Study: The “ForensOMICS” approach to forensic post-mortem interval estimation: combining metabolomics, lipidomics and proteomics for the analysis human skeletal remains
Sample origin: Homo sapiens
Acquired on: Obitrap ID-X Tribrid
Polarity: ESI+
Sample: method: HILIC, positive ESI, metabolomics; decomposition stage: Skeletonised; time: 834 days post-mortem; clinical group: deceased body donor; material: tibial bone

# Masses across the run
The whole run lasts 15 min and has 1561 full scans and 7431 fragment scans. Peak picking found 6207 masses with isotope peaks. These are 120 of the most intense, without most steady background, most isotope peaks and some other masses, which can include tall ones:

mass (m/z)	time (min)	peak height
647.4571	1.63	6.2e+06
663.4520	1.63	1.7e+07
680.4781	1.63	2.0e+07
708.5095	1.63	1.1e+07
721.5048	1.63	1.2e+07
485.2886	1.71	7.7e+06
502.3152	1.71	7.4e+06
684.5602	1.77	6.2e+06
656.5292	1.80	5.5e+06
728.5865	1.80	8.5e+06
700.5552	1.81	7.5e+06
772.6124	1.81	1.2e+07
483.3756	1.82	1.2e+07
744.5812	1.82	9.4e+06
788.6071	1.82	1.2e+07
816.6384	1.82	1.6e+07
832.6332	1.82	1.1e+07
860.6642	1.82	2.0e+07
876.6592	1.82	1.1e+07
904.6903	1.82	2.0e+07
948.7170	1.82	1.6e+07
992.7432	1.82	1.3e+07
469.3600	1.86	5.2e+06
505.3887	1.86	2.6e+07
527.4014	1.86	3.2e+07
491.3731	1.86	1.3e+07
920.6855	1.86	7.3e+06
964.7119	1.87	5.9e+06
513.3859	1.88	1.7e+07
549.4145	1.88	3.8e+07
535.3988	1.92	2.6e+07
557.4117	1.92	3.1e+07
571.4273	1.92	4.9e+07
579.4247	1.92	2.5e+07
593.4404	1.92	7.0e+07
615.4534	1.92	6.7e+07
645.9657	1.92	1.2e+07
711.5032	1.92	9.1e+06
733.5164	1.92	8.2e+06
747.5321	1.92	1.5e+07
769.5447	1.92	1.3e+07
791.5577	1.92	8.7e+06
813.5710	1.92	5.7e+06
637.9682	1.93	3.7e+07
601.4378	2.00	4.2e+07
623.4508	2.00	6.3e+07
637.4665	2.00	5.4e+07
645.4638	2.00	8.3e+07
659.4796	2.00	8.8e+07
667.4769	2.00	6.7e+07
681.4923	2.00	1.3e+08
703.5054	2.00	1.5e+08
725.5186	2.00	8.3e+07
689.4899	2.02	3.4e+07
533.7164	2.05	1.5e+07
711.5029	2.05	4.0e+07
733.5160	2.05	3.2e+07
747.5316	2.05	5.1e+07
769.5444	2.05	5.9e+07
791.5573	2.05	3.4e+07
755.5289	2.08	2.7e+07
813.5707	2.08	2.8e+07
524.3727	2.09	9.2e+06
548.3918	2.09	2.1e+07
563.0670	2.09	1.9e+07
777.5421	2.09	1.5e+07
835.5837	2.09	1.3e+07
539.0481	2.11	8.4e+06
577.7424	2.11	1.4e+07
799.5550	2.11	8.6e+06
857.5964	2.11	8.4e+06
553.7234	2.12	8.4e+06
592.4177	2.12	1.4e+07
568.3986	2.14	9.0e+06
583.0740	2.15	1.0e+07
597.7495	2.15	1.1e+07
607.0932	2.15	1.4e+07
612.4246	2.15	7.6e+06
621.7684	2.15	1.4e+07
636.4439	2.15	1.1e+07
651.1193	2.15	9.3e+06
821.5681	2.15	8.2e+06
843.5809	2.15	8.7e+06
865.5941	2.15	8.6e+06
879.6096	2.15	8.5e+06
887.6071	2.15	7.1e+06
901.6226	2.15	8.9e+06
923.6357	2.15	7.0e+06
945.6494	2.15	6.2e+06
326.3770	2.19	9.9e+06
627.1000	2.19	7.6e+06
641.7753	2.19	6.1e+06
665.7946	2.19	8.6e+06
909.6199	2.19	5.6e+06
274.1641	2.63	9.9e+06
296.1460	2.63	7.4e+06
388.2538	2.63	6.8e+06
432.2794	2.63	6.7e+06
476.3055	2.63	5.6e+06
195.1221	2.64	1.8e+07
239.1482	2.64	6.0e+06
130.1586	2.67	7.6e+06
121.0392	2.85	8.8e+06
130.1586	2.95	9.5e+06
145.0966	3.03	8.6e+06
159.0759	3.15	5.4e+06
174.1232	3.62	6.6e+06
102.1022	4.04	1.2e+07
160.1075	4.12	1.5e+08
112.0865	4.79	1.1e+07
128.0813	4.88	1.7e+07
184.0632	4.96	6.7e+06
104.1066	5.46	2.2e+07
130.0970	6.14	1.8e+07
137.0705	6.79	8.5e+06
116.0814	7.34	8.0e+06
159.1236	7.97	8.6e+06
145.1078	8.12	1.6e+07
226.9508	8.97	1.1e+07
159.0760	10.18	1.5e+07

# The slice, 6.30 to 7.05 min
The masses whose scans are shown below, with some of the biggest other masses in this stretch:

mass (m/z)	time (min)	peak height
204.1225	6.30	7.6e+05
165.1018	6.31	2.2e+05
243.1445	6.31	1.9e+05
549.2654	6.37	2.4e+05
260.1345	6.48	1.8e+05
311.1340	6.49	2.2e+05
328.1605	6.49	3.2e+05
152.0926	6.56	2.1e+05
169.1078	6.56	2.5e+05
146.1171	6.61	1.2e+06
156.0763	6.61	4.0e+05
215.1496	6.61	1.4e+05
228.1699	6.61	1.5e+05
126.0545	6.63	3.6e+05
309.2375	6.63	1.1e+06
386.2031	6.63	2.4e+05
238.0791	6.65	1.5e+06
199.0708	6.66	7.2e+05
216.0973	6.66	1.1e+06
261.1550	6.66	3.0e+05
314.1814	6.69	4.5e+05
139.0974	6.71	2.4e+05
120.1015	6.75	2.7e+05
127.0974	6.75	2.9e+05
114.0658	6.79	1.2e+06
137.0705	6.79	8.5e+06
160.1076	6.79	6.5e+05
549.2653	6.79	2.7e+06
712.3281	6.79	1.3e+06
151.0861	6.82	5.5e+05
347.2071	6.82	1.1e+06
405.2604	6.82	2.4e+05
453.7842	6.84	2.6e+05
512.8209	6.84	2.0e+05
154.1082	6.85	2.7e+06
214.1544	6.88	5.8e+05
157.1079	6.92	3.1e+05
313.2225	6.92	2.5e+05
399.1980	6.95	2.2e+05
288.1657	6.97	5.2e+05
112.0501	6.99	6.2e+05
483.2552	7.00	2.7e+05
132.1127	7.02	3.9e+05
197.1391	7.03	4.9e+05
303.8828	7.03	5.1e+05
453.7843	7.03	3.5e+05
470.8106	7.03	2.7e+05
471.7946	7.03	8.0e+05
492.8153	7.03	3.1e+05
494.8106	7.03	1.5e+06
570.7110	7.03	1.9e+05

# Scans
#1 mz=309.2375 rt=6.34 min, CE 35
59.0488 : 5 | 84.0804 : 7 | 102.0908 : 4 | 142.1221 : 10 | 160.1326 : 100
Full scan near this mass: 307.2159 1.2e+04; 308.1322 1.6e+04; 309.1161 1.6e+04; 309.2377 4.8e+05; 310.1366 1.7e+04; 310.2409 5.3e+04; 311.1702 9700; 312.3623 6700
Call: Composition C14H33N2O5+; not identified further. Likely class: Organonitrogen compounds.

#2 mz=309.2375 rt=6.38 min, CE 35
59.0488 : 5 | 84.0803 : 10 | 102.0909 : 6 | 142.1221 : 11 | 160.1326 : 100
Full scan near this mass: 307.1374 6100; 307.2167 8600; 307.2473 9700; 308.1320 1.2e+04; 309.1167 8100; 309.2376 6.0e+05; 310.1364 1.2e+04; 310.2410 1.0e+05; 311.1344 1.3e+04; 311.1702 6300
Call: Peaks explained: 160.1326 C8H18NO2+, 142.1221 C8H16NO+, 102.0909 C5H12NO+, 84.0803 C5H10N+. Likely formula C14H32N2O5 ([M+H]+, ion C14H33N2O5+). Likely class: Organonitrogen compounds.
Chance of each structure for C14H32N2O5 [M+H]+: CC(O)CN(CC[N+]([O-])(CC(C)O)CC(C)O)CC(C)O (in silico), p=12% | CC(O)CN(CCN(CC(C)O)CC(O)CO)CC(C)O (in silico), p=6% | none of these, p=82%

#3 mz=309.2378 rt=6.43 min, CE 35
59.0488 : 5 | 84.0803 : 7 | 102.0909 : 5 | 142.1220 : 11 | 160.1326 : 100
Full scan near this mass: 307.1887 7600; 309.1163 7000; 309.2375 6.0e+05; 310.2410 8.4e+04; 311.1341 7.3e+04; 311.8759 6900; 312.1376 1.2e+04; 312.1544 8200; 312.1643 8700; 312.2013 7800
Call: Assigned product ions: 160.1326 C8H18NO2+, 142.1220 C8H16NO+. Likely formula C14H32N2O5 ([M+H]+, ion C14H33N2O5+).
Chance of each structure for C14H32N2O5 [M+H]+: CC(O)CN(CC[N+]([O-])(CC(C)O)CC(C)O)CC(C)O (in silico), p=12% | CC(O)CN(CCN(CC(C)O)CC(O)CO)CC(C)O (in silico), p=6% | none of these, p=82%

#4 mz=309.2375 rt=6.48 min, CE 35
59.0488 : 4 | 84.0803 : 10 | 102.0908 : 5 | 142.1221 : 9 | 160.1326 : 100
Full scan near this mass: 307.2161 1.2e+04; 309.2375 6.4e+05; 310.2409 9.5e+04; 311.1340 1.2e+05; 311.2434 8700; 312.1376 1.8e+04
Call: Likely formula C14H32N2O5 ([M+H]+, ion C14H33N2O5+). Likely class: Organonitrogen compounds.
Chance of each structure for C14H32N2O5 [M+H]+: CC(O)CN(CC[N+]([O-])(CC(C)O)CC(C)O)CC(C)O (in silico), p=12% | CC(O)CN(CCN(CC(C)O)CC(O)CO)CC(C)O (in silico), p=6% | none of these, p=82%

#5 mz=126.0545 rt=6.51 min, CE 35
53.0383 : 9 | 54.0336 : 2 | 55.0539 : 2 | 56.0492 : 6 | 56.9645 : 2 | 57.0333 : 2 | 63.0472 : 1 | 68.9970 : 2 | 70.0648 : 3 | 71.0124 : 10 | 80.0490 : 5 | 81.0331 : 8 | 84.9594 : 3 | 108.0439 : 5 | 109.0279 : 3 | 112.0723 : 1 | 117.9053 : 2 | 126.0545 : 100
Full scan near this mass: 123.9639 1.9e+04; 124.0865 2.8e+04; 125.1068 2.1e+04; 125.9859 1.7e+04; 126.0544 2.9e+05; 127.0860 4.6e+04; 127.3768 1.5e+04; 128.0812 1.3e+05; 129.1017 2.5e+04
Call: Likely formula C6H7NO2 ([M+H]+, ion C6H8NO2+).
Chance of each structure for C6H7NO2 [M+H]+: 2-methyl-4H-1,4-oxazepin-5-one, CC1=CNC(=O)C=CO1, p=6% | Cc1occc(=O)c1N (in silico), p=4% | Cc1c(N)occc1=O (in silico), p=3% | none of these, p=87%

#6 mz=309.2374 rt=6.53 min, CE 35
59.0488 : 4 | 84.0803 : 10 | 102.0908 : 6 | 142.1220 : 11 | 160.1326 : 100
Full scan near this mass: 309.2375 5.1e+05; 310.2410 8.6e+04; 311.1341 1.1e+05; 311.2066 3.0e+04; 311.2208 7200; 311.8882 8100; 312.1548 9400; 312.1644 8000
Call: Likely formula C14H32N2O5 ([M+H]+, ion C14H33N2O5+). Likely class: Organonitrogen compounds.
Chance of each structure for C14H32N2O5 [M+H]+: CC(O)CN(CC[N+]([O-])(CC(C)O)CC(C)O)CC(C)O (in silico), p=12% | CC(O)CN(CCN(CC(C)O)CC(O)CO)CC(C)O (in silico), p=6% | none of these, p=82%

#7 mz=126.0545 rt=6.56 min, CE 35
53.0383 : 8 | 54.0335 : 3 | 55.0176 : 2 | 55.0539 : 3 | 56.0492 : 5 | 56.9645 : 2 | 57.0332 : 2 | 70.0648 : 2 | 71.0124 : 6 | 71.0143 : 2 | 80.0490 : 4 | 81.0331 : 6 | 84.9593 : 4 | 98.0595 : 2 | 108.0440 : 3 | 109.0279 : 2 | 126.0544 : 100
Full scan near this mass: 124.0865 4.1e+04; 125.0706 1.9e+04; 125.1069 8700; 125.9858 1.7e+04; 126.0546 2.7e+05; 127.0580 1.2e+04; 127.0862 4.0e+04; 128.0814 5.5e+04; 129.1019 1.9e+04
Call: Likely formula C6H7NO2 ([M+H]+, ion C6H8NO2+).
Chance of each structure for C6H7NO2 [M+H]+: 2-methyl-4H-1,4-oxazepin-5-one, CC1=CNC(=O)C=CO1, p=6% | Cc1occc(=O)c1N (in silico), p=4% | Cc1c(N)occc1=O (in silico), p=3% | none of these, p=87%

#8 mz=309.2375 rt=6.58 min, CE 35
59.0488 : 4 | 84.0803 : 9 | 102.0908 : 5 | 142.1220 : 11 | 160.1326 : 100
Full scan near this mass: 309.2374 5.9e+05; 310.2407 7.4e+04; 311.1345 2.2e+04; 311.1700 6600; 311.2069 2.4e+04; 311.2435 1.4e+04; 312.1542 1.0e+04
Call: Likely formula C14H32N2O5 ([M+H]+, ion C14H33N2O5+).
Chance of each structure for C14H32N2O5 [M+H]+: CC(O)CN(CC[N+]([O-])(CC(C)O)CC(C)O)CC(C)O (in silico), p=12% | CC(O)CN(CCN(CC(C)O)CC(O)CO)CC(C)O (in silico), p=6% | none of these, p=82%

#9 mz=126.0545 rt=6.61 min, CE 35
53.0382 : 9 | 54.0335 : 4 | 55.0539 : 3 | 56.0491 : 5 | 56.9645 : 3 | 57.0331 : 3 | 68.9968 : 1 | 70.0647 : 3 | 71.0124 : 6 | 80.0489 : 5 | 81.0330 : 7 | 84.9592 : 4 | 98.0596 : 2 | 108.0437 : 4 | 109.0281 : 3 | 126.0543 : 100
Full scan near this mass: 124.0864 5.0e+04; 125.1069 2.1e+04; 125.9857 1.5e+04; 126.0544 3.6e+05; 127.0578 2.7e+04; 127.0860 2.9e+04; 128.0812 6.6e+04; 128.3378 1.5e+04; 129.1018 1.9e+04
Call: Composition C6H8NO2+; not identified further. May be an in-source fragment.

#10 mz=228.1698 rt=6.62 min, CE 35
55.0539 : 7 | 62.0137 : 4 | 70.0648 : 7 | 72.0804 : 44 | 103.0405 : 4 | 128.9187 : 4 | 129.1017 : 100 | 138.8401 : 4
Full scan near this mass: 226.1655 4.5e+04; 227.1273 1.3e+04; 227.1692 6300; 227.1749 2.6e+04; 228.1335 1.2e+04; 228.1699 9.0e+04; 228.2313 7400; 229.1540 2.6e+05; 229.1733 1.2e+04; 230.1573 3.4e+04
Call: Likely formula C11H21N3O2 ([M+H]+, ion C11H22N3O2+).

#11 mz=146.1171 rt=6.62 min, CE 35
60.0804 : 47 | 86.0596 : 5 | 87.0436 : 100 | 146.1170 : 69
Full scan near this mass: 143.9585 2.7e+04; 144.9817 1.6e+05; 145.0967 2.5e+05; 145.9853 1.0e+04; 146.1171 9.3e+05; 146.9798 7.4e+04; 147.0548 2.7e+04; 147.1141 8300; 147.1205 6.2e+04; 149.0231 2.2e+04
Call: Composition C7H16NO2+; not identified further.

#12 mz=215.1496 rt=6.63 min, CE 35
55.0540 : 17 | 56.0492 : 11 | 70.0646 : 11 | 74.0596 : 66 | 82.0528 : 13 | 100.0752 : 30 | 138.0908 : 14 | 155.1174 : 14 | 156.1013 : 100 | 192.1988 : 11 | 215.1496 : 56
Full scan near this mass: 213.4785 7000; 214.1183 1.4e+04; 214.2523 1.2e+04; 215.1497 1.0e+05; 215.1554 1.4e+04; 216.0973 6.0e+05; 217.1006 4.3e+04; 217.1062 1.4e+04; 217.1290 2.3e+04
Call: Fragments: 156.1013 C8H14NO2+, 100.0752 C5H10NO+, 74.0596 C3H8NO+. Likely formula C9H18N4O2 ([M+H]+, ion C9H19N4O2+).

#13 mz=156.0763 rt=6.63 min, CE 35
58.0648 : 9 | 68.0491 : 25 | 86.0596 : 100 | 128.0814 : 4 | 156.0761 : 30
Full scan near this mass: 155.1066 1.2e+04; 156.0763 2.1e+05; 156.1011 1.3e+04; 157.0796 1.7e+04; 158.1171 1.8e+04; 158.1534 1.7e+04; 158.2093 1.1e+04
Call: Likely formula C6H9N3O2 ([M+H]+, ion C6H10N3O2+).

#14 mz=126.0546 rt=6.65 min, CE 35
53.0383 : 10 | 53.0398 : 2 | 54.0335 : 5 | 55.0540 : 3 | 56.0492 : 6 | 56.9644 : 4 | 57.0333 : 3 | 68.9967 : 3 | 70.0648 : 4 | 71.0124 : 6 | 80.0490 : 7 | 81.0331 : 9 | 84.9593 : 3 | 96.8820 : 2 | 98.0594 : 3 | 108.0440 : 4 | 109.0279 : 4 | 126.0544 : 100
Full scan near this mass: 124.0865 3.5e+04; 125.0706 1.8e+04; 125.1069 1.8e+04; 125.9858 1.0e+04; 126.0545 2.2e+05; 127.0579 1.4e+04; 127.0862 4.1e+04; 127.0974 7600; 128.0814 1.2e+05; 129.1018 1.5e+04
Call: Assigned ions: 81.0331 C5H5O+, 80.0490 C5H6N+, 53.0383 C4H5+. Composition C6H8NO2+; not identified further. May be an in-source fragment.

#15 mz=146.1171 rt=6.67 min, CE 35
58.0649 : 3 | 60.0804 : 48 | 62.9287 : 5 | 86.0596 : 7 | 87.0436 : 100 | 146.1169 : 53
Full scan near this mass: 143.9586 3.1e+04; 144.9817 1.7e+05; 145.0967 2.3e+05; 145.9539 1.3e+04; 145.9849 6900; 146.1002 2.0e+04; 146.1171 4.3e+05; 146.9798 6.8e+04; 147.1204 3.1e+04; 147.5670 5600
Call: Composition C7H16NO2+; not identified further.

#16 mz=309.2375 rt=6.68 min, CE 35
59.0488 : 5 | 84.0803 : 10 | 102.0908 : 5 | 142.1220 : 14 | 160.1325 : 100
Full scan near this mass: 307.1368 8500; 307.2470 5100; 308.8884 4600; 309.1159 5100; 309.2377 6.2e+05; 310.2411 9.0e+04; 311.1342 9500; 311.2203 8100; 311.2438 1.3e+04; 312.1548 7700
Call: Likely formula C14H32N2O5 ([M+H]+, ion C14H33N2O5+). Likely class: Organonitrogen compounds.
Chance of each structure for C14H32N2O5 [M+H]+: CC(O)CN(CC[N+]([O-])(CC(C)O)CC(C)O)CC(C)O (in silico), p=12% | CC(O)CN(CCN(CC(C)O)CC(O)CO)CC(C)O (in silico), p=6% | none of these, p=82%

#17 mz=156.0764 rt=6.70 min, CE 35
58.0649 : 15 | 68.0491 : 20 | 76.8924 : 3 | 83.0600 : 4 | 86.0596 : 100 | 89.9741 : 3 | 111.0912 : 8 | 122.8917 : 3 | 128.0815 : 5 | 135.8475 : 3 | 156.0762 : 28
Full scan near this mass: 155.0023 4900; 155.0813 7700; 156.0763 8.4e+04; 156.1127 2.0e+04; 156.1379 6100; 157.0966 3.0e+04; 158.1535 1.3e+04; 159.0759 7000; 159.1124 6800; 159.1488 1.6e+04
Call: Peaks explained: 128.0815 C5H10N3O+, 86.0596 C4H8NO+, 68.0491 C4H6N+, 58.0649 C3H8N+. Likely formula C6H9N3O2 ([M+H]+, ion C6H10N3O2+).

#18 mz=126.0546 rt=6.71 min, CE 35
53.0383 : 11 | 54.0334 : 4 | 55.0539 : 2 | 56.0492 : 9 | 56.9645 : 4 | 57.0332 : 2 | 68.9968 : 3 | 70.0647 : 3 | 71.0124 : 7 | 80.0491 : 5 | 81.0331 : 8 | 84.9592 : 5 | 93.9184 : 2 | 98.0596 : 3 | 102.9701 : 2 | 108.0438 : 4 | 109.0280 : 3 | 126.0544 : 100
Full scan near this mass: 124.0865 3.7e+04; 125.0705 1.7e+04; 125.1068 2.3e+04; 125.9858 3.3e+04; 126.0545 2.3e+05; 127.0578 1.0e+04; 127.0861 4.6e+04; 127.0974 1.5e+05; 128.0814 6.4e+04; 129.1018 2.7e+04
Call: Composition C6H8NO2+; not identified further. May be an in-source fragment.

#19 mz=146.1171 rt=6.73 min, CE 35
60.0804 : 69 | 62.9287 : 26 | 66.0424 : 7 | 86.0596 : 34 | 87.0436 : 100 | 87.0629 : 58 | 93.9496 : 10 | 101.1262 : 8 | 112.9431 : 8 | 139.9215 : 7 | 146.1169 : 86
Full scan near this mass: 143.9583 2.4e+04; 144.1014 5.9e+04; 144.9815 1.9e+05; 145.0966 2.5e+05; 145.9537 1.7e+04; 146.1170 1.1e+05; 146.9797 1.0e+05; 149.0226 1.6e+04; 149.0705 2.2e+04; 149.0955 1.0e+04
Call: Peaks explained: 87.0436 C4H7O2+, 86.0596 C4H8NO+, 60.0804 C3H10N+. Composition C7H16NO2+; not identified further.

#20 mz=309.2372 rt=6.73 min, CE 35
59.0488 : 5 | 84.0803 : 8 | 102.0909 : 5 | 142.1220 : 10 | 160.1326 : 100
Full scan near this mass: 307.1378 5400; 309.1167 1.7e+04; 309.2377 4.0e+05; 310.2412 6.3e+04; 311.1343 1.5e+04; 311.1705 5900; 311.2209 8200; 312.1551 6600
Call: Likely formula C14H32N2O5 ([M+H]+, ion C14H33N2O5+). Likely class: Organonitrogen compounds.
Chance of each structure for C14H32N2O5 [M+H]+: CC(O)CN(CC[N+]([O-])(CC(C)O)CC(C)O)CC(C)O (in silico), p=12% | CC(O)CN(CCN(CC(C)O)CC(O)CO)CC(C)O (in silico), p=6% | none of these, p=82%

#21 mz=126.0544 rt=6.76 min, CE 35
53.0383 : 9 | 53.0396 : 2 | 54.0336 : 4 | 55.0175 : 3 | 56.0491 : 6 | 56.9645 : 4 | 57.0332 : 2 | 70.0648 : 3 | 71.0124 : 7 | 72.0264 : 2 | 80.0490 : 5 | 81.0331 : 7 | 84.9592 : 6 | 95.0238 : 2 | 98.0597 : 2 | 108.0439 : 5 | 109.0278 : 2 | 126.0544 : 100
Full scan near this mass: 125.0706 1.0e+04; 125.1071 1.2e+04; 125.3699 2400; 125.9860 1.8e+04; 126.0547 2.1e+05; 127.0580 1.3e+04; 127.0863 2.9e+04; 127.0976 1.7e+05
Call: Composition C6H8NO2+; not identified further. May be an in-source fragment.

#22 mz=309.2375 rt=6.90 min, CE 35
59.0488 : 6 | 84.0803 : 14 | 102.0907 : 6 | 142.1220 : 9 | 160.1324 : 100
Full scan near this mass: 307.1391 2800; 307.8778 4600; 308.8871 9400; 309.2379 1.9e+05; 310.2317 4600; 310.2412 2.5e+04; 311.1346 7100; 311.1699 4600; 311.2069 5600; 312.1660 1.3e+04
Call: Likely formula C14H32N2O5 ([M+H]+, ion C14H33N2O5+). Likely class: Organonitrogen compounds.
Chance of each structure for C14H32N2O5 [M+H]+: CC(O)CN(CC[N+]([O-])(CC(C)O)CC(C)O)CC(C)O (in silico), p=12% | CC(O)CN(CCN(CC(C)O)CC(O)CO)CC(C)O (in silico), p=6% | none of these, p=82%

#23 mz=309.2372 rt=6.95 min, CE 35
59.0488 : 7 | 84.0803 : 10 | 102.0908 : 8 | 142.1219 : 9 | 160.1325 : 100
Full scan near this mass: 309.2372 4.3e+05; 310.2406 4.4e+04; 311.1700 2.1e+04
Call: Likely formula C14H32N2O5 ([M+H]+, ion C14H33N2O5+). Likely class: Organonitrogen compounds.
Chance of each structure for C14H32N2O5 [M+H]+: CC(O)CN(CC[N+]([O-])(CC(C)O)CC(C)O)CC(C)O (in silico), p=12% | CC(O)CN(CCN(CC(C)O)CC(O)CO)CC(C)O (in silico), p=6% | none of these, p=82%

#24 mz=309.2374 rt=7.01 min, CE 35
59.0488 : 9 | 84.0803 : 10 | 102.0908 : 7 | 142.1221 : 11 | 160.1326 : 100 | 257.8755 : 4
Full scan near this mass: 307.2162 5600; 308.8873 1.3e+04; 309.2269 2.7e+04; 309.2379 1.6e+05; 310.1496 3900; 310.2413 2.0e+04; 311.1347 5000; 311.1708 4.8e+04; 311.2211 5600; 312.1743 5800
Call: Peaks explained: 160.1326 C8H18NO2+, 142.1221 C8H16NO+. Likely formula C14H32N2O5 ([M+H]+, ion C14H33N2O5+). Likely class: Organonitrogen compounds.
Chance of each structure for C14H32N2O5 [M+H]+: CC(O)CN(CC[N+]([O-])(CC(C)O)CC(C)O)CC(C)O (in silico), p=12% | CC(O)CN(CCN(CC(C)O)CC(O)CO)CC(C)O (in silico), p=6% | none of these, p=82%

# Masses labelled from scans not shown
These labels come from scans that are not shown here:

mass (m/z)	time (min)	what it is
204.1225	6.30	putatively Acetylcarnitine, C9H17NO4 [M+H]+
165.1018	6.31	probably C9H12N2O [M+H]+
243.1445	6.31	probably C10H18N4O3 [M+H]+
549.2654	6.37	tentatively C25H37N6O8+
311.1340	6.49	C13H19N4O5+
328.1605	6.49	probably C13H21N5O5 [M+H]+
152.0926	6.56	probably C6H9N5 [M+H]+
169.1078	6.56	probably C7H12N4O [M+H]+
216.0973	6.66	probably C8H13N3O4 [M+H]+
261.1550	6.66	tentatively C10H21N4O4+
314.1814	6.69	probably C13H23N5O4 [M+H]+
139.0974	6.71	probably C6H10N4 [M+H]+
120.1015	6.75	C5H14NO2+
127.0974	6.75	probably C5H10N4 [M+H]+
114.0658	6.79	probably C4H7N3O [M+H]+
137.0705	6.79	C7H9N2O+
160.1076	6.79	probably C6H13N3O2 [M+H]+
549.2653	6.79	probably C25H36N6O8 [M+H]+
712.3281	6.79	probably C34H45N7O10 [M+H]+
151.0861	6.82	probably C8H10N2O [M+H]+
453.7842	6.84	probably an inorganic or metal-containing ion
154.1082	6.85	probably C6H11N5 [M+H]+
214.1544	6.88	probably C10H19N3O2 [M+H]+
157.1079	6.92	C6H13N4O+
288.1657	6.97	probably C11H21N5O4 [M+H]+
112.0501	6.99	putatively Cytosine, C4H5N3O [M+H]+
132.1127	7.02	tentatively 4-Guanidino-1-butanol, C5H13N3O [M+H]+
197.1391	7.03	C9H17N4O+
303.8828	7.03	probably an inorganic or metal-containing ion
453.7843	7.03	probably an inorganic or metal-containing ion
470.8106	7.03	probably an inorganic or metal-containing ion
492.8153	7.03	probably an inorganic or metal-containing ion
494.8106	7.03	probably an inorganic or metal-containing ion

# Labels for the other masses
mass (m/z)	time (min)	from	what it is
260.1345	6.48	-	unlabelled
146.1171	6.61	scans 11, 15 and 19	C7H16NO2+
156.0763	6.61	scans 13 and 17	probably C6H9N3O2 [M+H]+
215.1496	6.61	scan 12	probably C9H18N4O2 [M+H]+
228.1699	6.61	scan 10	probably C11H21N3O2 [M+H]+
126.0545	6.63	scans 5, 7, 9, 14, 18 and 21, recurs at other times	probably C6H7NO2 [M+H]+ (perhaps background, or a peak's tail)
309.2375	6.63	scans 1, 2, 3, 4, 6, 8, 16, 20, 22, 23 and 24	probably C14H32N2O5 [M+H]+
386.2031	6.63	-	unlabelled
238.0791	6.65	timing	probably [M+Na]+ of the molecule that gives 216.0973 (C8H13N3O4)
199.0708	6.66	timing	probably [M+H-NH3]+ of the molecule that gives 216.0973 (C8H13N3O4)
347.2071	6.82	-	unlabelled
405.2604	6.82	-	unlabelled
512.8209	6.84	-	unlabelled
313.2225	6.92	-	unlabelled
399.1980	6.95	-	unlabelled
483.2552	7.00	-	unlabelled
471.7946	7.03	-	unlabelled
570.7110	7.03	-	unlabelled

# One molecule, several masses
- At 6.66 min, 3 masses probably come from one molecule, C8H13N3O4: 216.0973 [M+H]+, 238.0791 [M+Na]+ and 199.0708 [M+H-NH3]+.